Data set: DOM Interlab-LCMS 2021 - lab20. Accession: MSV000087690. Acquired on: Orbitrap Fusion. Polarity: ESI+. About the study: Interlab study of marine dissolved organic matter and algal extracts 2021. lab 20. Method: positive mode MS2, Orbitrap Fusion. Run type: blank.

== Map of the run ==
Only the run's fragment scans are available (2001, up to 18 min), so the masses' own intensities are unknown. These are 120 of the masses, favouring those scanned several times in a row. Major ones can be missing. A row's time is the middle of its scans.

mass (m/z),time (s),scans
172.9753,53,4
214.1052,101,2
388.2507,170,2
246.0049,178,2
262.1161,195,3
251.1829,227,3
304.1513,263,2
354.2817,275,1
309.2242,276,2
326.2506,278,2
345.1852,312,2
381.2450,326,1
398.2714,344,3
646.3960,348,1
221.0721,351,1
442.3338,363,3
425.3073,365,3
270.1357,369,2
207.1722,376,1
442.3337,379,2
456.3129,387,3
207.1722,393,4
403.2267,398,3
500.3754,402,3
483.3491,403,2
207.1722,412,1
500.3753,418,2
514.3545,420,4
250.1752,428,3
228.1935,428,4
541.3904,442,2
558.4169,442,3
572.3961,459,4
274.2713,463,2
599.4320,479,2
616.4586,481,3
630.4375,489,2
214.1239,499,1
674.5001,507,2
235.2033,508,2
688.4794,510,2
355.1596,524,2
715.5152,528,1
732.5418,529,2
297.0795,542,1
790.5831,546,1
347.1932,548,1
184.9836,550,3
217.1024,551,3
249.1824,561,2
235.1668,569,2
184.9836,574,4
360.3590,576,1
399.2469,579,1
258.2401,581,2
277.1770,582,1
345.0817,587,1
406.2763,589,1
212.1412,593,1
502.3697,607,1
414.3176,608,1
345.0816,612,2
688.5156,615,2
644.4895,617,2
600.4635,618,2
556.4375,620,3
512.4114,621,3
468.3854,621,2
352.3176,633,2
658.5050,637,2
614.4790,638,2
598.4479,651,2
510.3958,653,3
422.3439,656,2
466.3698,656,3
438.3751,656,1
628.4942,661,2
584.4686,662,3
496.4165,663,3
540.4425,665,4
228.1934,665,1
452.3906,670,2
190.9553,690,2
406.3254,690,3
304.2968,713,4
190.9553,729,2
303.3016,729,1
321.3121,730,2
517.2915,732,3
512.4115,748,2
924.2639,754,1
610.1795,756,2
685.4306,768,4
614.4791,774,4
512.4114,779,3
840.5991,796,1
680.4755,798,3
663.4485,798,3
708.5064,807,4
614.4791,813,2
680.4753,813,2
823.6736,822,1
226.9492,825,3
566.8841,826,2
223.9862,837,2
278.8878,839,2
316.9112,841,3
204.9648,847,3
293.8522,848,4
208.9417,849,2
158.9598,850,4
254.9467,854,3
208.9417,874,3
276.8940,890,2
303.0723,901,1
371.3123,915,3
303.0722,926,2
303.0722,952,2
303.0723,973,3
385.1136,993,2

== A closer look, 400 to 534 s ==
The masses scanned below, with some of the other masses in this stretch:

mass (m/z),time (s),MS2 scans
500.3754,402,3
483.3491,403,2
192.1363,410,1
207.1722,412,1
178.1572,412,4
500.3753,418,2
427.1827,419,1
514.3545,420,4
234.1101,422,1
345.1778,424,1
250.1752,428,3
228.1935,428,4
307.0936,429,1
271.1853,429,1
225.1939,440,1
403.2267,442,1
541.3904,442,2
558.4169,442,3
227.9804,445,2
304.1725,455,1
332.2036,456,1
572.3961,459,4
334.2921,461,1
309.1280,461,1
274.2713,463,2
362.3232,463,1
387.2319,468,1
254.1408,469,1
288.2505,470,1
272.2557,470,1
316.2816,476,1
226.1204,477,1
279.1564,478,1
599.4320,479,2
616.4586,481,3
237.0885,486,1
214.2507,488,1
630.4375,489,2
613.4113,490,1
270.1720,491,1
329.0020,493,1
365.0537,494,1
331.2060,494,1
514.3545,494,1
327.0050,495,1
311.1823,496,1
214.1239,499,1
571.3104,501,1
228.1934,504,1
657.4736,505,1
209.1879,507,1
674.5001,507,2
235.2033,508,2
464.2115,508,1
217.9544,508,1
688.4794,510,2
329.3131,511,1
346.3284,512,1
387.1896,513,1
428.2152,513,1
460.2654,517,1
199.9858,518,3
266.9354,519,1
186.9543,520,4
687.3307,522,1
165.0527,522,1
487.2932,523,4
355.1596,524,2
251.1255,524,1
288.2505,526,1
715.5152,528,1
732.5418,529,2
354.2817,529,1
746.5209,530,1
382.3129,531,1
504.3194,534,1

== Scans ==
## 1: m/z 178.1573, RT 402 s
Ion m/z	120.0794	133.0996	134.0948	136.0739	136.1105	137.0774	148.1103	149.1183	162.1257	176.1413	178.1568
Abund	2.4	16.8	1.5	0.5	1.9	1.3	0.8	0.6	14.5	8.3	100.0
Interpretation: Fragments: 162.1257 C11H16N+, 148.1103 C10H14N+, 136.1105 C9H14N+, 134.0948 C9H12N+, 133.0996 C10H13+, 120.0794 C8H10N+. C12H20N+; most likely C12H19N as [M+H]+. No structure assigned. (p = 0.98). Likely class: Benzene and substituted derivatives.
Possible structures for C12H19N [M+H]+ (probability): 2,6-Diisopropylaniline, CC(C)c1cccc(C(C)C)c1N (31%); other (69%)

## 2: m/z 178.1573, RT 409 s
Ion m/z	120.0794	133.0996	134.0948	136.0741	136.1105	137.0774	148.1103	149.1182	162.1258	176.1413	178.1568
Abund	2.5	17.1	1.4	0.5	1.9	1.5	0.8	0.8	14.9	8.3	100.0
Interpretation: Fragment formulas: 162.1258 C11H16N+, 133.0996 C10H13+, 120.0794 C8H10N+. C12H20N+; most likely C12H19N as [M+H]+. No structure assigned. (p = 0.98). Likely class: Benzene and substituted derivatives.
Possible structures for C12H19N [M+H]+ (probability): 2,6-Diisopropylaniline, CC(C)c1cccc(C(C)C)c1N (31%); other (69%)

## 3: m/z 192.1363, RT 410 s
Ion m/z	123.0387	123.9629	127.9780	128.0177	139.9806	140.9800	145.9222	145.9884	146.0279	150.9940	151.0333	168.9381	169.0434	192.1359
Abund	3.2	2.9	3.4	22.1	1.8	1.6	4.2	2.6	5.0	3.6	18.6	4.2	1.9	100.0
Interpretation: Ion formula probably C12H18NO+.

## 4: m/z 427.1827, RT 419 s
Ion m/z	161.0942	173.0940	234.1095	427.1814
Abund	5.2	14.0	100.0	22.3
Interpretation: Fragment formulas: 234.1095 C13H16NO3+, 173.0940 C12H13O+, 161.0942 C11H13O+. Ion formula probably C23H27N2O6+. (p = 0.83)

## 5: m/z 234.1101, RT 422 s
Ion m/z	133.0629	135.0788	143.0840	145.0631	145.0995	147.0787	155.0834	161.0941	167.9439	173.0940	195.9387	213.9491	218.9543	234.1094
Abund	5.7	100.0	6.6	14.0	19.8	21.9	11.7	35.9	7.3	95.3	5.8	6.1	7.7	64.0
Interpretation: Fragment formulas: 173.0940 C12H13O+, 161.0941 C11H13O+, 147.0787 C10H11O+, 135.0788 C9H11O+. The ion is C13H16NO3+. (p = 1.00) Likely class: Phenol ethers.

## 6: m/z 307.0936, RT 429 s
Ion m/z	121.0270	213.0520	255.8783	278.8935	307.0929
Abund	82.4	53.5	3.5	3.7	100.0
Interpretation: Assigned ions: 213.0520 C13H9O3+, 121.0270 C7H5O2+. C19H15O4+; most likely C19H14O4 as [M+H]+. No structure assigned. (p = 0.97). Likely class: Benzene and substituted derivatives.
Possible structures for C19H14O4 [M+H]+ (probability): O=C(c1ccc(O)cc1)c1ccc(O)cc1-c1ccc(O)cc1 (11%); [4-(4-hydroxyphenoxy)phenyl]-(4-hydroxyphenyl)methanone, O=C(c1ccc(O)cc1)c1ccc(Oc2ccc(O)cc2)cc1 (4%); O=C(c1ccc(O)cc1)c1ccc(O)c(-c2ccc(O)cc2)c1 (3%); other (82%)

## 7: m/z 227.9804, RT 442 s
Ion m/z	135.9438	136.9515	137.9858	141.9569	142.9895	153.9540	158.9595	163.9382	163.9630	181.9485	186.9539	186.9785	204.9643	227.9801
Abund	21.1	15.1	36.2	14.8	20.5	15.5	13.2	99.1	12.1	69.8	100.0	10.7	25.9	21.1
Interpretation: Reads as inorganic or metal-containing ion. (p = 0.80)

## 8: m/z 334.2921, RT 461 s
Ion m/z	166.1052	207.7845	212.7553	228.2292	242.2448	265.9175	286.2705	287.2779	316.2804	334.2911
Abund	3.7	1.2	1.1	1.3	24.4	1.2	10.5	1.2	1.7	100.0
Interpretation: Peaks explained: 316.2804 C18H38NO3+, 286.2705 C17H36NO2+, 242.2448 C15H32NO+, 166.1052 C6H16NO4+. C18H40NO4+; most likely C18H39NO4 as [M+H]+. No structure assigned. (p = 0.88).
Possible structures for C18H39NO4 [M+H]+ (probability): CCCCCCCCCCCC[N+]([O-])(CCO)CCOCCO (in silico) (12%); 3-[2,3-dihydroxypropyl(dodecyl)amino]propane-1,2-diol, CCCCCCCCCCCCN(CC(O)CO)CC(O)CO (11%); other (77%)

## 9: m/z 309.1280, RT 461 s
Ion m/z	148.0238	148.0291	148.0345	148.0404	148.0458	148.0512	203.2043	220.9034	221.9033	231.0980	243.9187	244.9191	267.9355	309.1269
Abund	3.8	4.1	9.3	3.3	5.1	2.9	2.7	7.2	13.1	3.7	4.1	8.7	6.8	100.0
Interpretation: Ion formula probably C14H22NaO6+. Another ion of the same compound would help confirm this.

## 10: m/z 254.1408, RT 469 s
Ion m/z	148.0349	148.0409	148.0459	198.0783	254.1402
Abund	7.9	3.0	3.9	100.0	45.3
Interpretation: Precursor loses C4H8 to 198.0783. [M+H]+ of C11H19N5S; best candidate, uncertain: Irgarol, CSc1nc(NC2CC2)nc(NC(C)(C)C)n1. (p = 0.66). Likely class: Triazines.
Possible structures for C11H19N5S [M+H]+ (probability): Irgarol, CSc1nc(NC2CC2)nc(NC(C)(C)C)n1 (66%); other (34%)

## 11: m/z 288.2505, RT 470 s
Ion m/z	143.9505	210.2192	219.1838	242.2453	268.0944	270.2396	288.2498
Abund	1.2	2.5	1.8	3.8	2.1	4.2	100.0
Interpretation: Fragment formulas: 270.2396 C16H32NO2+, 242.2453 C15H32NO+, 210.2192 C14H28N+. C16H34NO3+; most likely C16H33NO3 as [M+H]+. No structure assigned. (p = 0.92)

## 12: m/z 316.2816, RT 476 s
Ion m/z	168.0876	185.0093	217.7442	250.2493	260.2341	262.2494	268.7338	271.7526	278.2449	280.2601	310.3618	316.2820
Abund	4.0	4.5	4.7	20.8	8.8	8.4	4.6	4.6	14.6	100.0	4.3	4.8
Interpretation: Precursor loses 2 H2O to 280.2601. Peaks explained: 280.2601 C18H34NO+, 262.2494 C18H32N+, 250.2493 C17H32N+. C18H38NO3+; most likely C18H37NO3 as [M+H]+. No structure assigned. (p = 0.83)

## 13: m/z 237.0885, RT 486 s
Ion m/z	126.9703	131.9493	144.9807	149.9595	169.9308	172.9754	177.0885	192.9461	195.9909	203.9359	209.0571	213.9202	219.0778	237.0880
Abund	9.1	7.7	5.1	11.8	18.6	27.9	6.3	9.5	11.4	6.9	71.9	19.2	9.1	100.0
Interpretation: Precursor loses H2O to 219.0778, C2H4 to 209.0571. Fragment formulas: 219.0778 C16H11O+, 209.0571 C14H9O2+. C16H13O2+; most likely C16H12O2 as [M+H]+. No structure assigned.

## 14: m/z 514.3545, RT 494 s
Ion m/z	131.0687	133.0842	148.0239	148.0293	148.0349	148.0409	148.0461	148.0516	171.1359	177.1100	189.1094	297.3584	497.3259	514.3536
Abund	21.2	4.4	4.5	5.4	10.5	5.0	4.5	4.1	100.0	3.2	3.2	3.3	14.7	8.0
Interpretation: By mass alone: 171.1359 C10H19O2+, 131.0687 C6H11O3+. Candidate ion formulas, none certain: C24H52NO10+, score 0.16. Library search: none.

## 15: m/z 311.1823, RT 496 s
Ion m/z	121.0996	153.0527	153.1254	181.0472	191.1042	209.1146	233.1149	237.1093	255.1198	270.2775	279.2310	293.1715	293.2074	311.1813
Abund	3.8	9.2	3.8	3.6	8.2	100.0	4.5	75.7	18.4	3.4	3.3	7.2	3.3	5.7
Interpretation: Fragment formulas: 255.1198 C13H19O5+, 237.1093 C13H17O4+, 209.1146 C12H17O3+, 153.0527 C8H9O3+. Ion formula probably C17H27O5+. (p = 0.83)

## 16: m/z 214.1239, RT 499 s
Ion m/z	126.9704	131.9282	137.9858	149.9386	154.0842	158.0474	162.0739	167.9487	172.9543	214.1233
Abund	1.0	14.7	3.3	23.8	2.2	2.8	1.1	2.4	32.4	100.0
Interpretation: Ion formula probably C11H20NOS+.

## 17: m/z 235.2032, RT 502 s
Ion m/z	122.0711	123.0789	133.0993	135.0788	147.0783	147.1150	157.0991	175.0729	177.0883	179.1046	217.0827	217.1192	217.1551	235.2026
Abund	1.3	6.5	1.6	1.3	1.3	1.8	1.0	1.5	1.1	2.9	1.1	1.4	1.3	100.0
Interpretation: Fragments: 147.1150 C11H15+, 135.0788 C9H11O+, 133.0993 C10H13+, 123.0789 C8H11O+. Ion formula probably C16H27O+.

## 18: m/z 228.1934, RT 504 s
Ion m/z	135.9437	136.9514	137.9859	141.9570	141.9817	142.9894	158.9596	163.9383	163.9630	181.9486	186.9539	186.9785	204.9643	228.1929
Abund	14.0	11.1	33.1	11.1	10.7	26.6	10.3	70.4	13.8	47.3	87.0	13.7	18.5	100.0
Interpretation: Ion formula probably C13H26NO2+. Some main peaks are unassigned, so the spectrum may be mixed.

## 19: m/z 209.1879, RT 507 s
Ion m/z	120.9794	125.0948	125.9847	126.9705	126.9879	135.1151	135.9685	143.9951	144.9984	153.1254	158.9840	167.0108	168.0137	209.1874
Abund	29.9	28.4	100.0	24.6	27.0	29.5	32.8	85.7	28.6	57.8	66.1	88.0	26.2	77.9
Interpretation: Precursor loses C4H8 to 153.1254. Ion formula probably C14H25O+. The call may need more than this one scan. Some main peaks are unassigned, so the spectrum may be mixed.

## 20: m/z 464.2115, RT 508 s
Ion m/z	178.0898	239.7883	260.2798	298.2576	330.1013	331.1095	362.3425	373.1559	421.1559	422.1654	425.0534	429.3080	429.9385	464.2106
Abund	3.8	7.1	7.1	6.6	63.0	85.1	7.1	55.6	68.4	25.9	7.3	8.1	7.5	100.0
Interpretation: Precursor loses C3H6 to 422.1654. C30H30N3S+; most likely C30H29N3S as [M+H]+. No structure assigned. (p = 0.76)

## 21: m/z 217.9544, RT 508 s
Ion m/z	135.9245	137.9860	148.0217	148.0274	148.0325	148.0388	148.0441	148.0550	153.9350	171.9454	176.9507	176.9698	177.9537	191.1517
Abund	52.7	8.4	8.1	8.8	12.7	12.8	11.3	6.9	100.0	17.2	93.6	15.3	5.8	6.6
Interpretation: Reads as inorganic or metal-containing ion. (p = 0.80)

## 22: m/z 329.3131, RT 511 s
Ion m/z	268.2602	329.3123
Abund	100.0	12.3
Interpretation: The ion is C19H41N2O2+. (p = 0.98).
Possible structures for C19H40N2O2 [M+H]+ (probability): N,N-dimethyl-3-(tetradecanoylamino)propan-1-amine oxide, CCCCCCCCCCCCCC(=O)NCCC[N+](C)(C)[O-] (28%); other (72%)

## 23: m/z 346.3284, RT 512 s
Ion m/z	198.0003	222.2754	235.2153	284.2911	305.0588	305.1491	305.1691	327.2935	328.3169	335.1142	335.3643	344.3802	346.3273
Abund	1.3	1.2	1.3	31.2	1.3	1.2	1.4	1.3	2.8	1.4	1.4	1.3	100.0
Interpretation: Fragment formulas: 328.3169 C20H42NO2+, 284.2911 C18H38NO+. The ion is C20H44NO3+. (p = 0.96)

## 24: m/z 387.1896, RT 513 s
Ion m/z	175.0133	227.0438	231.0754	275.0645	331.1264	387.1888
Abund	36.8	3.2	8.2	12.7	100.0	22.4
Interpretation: Precursor loses C4H8 to 331.1264. Ion formula probably C21H32KO4+. Another ion of the same compound would help confirm this. (p = 0.56)

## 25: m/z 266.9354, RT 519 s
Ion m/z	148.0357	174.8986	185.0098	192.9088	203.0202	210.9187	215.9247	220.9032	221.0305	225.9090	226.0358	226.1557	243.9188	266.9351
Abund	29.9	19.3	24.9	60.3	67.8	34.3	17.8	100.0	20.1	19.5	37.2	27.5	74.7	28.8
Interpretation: Formula: undetermined. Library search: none.

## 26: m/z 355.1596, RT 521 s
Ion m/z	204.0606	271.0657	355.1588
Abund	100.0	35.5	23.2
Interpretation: Assigned product ions: 271.0657 C12H12N2NaO4+, 204.0606 C9H11NNaO3+. [M+Na]+ of C18H24N2O4: Isoxaben, CCC(C)(CC)c1cc(NC(=O)c2c(OC)cccc2OC)on1. (p = 0.93). Likely class: Benzene and substituted derivatives.
Possible structures for C18H24N2O4 [M+Na]+ (probability): Isoxaben, CCC(C)(CC)c1cc(NC(=O)c2c(OC)cccc2OC)on1 (93%); other (7%)

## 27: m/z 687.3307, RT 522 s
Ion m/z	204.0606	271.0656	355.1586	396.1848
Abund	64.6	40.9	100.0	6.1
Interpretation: Elutes with scan 26, and the two masses fit one molecule, C18H24N2O4, as [M+Na]+ there and [2M+Na]+ here. That would make the ion C36H48N4NaO8+.

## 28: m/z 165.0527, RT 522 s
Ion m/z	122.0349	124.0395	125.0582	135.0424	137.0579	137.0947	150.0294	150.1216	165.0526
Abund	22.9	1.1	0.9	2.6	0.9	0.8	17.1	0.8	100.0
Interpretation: Precursor loses CH2O to 135.0424. Candidate ion formulas, none certain: C9H9O3+, score 0.79. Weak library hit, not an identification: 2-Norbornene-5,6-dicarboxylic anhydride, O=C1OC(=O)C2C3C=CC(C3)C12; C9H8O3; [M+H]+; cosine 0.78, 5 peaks.

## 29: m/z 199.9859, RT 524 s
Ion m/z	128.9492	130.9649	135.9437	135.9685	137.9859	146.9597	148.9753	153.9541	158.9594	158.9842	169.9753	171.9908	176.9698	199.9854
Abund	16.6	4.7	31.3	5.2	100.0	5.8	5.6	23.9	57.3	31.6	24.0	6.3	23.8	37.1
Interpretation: Reads as inorganic or metal-containing ion. (p = 0.80)

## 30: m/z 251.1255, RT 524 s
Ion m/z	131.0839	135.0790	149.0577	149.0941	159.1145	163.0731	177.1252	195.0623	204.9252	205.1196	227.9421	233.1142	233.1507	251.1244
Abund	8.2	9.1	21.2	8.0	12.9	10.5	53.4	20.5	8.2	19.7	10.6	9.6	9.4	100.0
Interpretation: Assigned ions: 205.1196 C13H17O2+, 195.0623 C10H11O4+, 177.1252 C12H17O+, 149.0577 C9H9O2+. C14H19O4+; most likely C14H18O4 as [M+H]+. No structure assigned. (p = 0.84)

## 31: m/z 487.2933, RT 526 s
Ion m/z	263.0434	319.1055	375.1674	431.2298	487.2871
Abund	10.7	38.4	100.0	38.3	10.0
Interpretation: Precursor loses C4H8 to 431.2298. Peaks explained: 431.2298 C25H36O4P+, 375.1674 C21H28O4P+, 319.1055 C17H20O4P+, 263.0434 C13H12O4P+. [M+H]+ of C29H43O4P; best candidate, uncertain: CC(C)(C)c1cc2c(c(C(C)(C)C)c1)OP(=O)(O)Oc1c(cc(C(C)(C)C)cc1C(C)(C)C)C2. (p = 0.54). Likely class: Organic phosphoric acids and derivatives.
Possible structures for C29H43O4P [M+H]+ (probability): CC(C)(C)c1cc2c(c(C(C)(C)C)c1)OP(=O)(O)Oc1c(cc(C(C)(C)C)cc1C(C)(C)C)C2 (54%); CC(C)(C)c1ccc2c(C(C)(C)C)c1Cc1c(C(C)(C)C)ccc(c1C(C)(C)C)OP(=O)(O)O2 (4%); COP1(=O)Oc2c(cc(C(C)(C)C)cc2C(C)(C)C)-c2cc(C(C)(C)C)cc(C(C)(C)C)c2O1 (4%); CC(C)(C)c1cc2c(c(C(C)(C)C)c1)Cc1c(cc(C(C)(C)C)cc1C(C)(C)C)OP(=O)(O)O2 (4%); other (34%)

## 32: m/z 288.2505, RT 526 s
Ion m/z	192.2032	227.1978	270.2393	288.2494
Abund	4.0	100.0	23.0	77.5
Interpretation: Precursor loses H2O to 270.2393. Assigned ions: 270.2393 C16H32NO2+, 227.1978 C14H27O2+. Tentatively Lauryl diethanolamide, CCCCCCCCCCCC(=O)N(CCO)CCO or a related isomer (C16H33NO3, [M+H]+). (p = 0.66) Likely class: Fatty Acyls.

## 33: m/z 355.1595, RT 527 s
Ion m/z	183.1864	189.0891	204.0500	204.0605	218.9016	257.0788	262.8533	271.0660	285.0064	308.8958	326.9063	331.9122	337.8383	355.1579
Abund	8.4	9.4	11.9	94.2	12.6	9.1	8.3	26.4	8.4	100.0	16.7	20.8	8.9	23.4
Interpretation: Fragments: 271.0660 C12H12N2NaO4+, 204.0605 C9H11NNaO3+, 189.0891 C12H13O2+. Ion formula probably C18H24N2NaO4+.

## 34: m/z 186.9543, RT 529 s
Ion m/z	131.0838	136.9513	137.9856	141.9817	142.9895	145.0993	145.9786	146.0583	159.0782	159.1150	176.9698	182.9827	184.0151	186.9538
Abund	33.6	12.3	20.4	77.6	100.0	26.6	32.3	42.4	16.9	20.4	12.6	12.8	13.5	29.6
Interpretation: Reads as inorganic or metal-containing ion. (p = 0.80)

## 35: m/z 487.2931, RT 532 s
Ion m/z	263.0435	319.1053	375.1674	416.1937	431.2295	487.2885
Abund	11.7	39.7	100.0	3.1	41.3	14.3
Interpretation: Precursor loses C4H8 to 431.2295. Fragment formulas: 431.2295 C25H36O4P+, 375.1674 C21H28O4P+, 319.1053 C17H20O4P+. [M+H]+ of C29H43O4P; best candidate, uncertain: CC(C)(C)c1cc2c(c(C(C)(C)C)c1)OP(=O)(O)Oc1c(cc(C(C)(C)C)cc1C(C)(C)C)C2. (p = 0.54). Likely class: Organic phosphoric acids and derivatives.
Possible structures for C29H43O4P [M+H]+ (probability): CC(C)(C)c1cc2c(c(C(C)(C)C)c1)OP(=O)(O)Oc1c(cc(C(C)(C)C)cc1C(C)(C)C)C2 (54%); CC(C)(C)c1ccc2c(C(C)(C)C)c1Cc1c(C(C)(C)C)ccc(c1C(C)(C)C)OP(=O)(O)O2 (4%); COP1(=O)Oc2c(cc(C(C)(C)C)cc2C(C)(C)C)-c2cc(C(C)(C)C)cc(C(C)(C)C)c2O1 (4%); CC(C)(C)c1cc2c(c(C(C)(C)C)c1)Cc1c(cc(C(C)(C)C)cc1C(C)(C)C)OP(=O)(O)O2 (4%); other (34%)

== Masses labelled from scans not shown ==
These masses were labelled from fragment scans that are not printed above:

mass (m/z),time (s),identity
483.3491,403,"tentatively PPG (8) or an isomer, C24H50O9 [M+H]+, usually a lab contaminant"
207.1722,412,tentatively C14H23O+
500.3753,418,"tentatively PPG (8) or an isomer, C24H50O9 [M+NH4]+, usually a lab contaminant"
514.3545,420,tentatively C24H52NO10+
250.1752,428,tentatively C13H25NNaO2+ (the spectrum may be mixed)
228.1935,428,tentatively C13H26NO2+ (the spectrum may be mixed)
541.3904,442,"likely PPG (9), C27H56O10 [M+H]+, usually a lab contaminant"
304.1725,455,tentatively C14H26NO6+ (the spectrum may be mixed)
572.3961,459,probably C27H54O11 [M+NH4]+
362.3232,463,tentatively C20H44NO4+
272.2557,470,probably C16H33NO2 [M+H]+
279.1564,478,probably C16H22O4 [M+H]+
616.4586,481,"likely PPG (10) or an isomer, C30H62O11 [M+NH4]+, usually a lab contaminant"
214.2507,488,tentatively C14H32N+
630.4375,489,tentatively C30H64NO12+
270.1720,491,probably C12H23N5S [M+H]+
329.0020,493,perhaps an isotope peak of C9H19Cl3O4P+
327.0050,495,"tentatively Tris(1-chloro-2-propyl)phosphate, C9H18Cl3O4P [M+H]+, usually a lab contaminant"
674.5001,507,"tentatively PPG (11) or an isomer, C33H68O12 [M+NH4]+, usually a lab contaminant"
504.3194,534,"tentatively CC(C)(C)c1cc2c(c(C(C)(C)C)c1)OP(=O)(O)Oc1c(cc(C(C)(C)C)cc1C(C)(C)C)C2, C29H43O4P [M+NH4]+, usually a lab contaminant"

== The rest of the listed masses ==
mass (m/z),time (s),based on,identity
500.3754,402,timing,"probably [M+NH4]+ of the molecule that gives 483.3491 (tentatively PPG (8) or an isomer), usually a lab contaminant"
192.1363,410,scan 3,tentatively C12H18NO+
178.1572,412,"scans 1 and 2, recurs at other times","probably C12H19N [M+H]+ (perhaps background, or a peak's tail)"
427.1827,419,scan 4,tentatively C23H27N2O6+
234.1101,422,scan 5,C13H16NO3+
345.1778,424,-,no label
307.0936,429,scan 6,probably C19H14O4 [M+H]+
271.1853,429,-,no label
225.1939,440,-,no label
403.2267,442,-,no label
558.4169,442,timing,"probably [M+NH4]+ of the molecule that gives 541.3904 (likely PPG (9)), usually a lab contaminant"
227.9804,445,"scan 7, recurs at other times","probably an inorganic or metal-containing ion (perhaps background, or a peak's tail)"
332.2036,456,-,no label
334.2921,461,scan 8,probably C18H39NO4 [M+H]+
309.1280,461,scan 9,tentatively C14H22NaO6+
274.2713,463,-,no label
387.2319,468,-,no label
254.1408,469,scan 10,"tentatively Irgarol, C11H19N5S [M+H]+"
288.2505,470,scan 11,probably C16H33NO3 [M+H]+
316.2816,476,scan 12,probably C18H37NO3 [M+H]+
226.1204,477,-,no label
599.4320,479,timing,"probably [M+H]+ of the molecule that gives 616.4586 (likely PPG (10) or an isomer), usually a lab contaminant"
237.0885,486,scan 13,probably C16H12O2 [M+H]+
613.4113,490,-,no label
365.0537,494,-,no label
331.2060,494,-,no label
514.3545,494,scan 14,no label
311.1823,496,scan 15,tentatively C17H27O5+
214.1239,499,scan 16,tentatively C11H20NOS+
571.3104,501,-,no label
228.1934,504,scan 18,tentatively C13H26NO2+ (the spectrum may be mixed)
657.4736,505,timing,"probably [M+H]+ of the molecule that gives 674.5001 (tentatively PPG (11) or an isomer), usually a lab contaminant"
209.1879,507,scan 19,tentatively C14H25O+ (the spectrum may be mixed)
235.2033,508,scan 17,tentatively C16H27O+
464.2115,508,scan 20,probably C30H29N3S [M+H]+
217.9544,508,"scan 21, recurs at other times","probably an inorganic or metal-containing ion (perhaps background, or a peak's tail)"
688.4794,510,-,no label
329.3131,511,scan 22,C19H41N2O2+
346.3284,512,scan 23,C20H44NO3+
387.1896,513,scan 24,tentatively C21H32KO4+
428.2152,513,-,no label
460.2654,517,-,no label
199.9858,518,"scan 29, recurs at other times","probably an inorganic or metal-containing ion (perhaps background, or a peak's tail)"
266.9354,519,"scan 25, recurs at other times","no label (perhaps background, or a peak's tail)"
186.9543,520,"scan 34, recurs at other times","probably an inorganic or metal-containing ion (perhaps background, or a peak's tail)"
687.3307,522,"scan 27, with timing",probably [2M+Na]+ of the molecule that gives 355.1596 (Isoxaben)
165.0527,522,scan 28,no label
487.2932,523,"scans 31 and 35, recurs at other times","tentatively CC(C)(C)c1cc2c(c(C(C)(C)C)c1)OP(=O)(O)Oc1c(cc(C(C)(C)C)cc1C(C)(C)C)C2, C29H43O4P [M+H]+, usually a lab contaminant (perhaps background, or a peak's tail)"
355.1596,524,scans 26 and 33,"Isoxaben, C18H24N2O4 [M+Na]+"
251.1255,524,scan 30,probably C14H18O4 [M+H]+
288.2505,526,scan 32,"tentatively Lauryl diethanolamide or an isomer, C16H33NO3 [M+H]+, usually a lab contaminant"
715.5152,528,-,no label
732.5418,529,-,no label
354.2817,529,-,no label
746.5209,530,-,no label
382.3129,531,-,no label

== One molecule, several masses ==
- At 403 s, 2 masses probably come from one molecule, tentatively PPG (8) or an isomer (C24H50O9), usually a lab contaminant: 483.3491 [M+H]+ and 500.3754 [M+NH4]+.
- At 442 s, 2 masses probably come from one molecule, likely PPG (9) (C27H56O10), usually a lab contaminant: 541.3904 [M+H]+ and 558.4169 [M+NH4]+.
- At 481 s, 2 masses probably come from one molecule, likely PPG (10) or an isomer (C30H62O11), usually a lab contaminant: 616.4586 [M+NH4]+ and 599.4320 [M+H]+.
- At 507 s, 2 masses probably come from one molecule, tentatively PPG (11) or an isomer (C33H68O12), usually a lab contaminant: 674.5001 [M+NH4]+ and 657.4736 [M+H]+.
- At 524 s, 2 masses probably come from one molecule, Isoxaben (C18H24N2O4): 355.1596 [M+Na]+ and 687.3307 [2M+Na]+.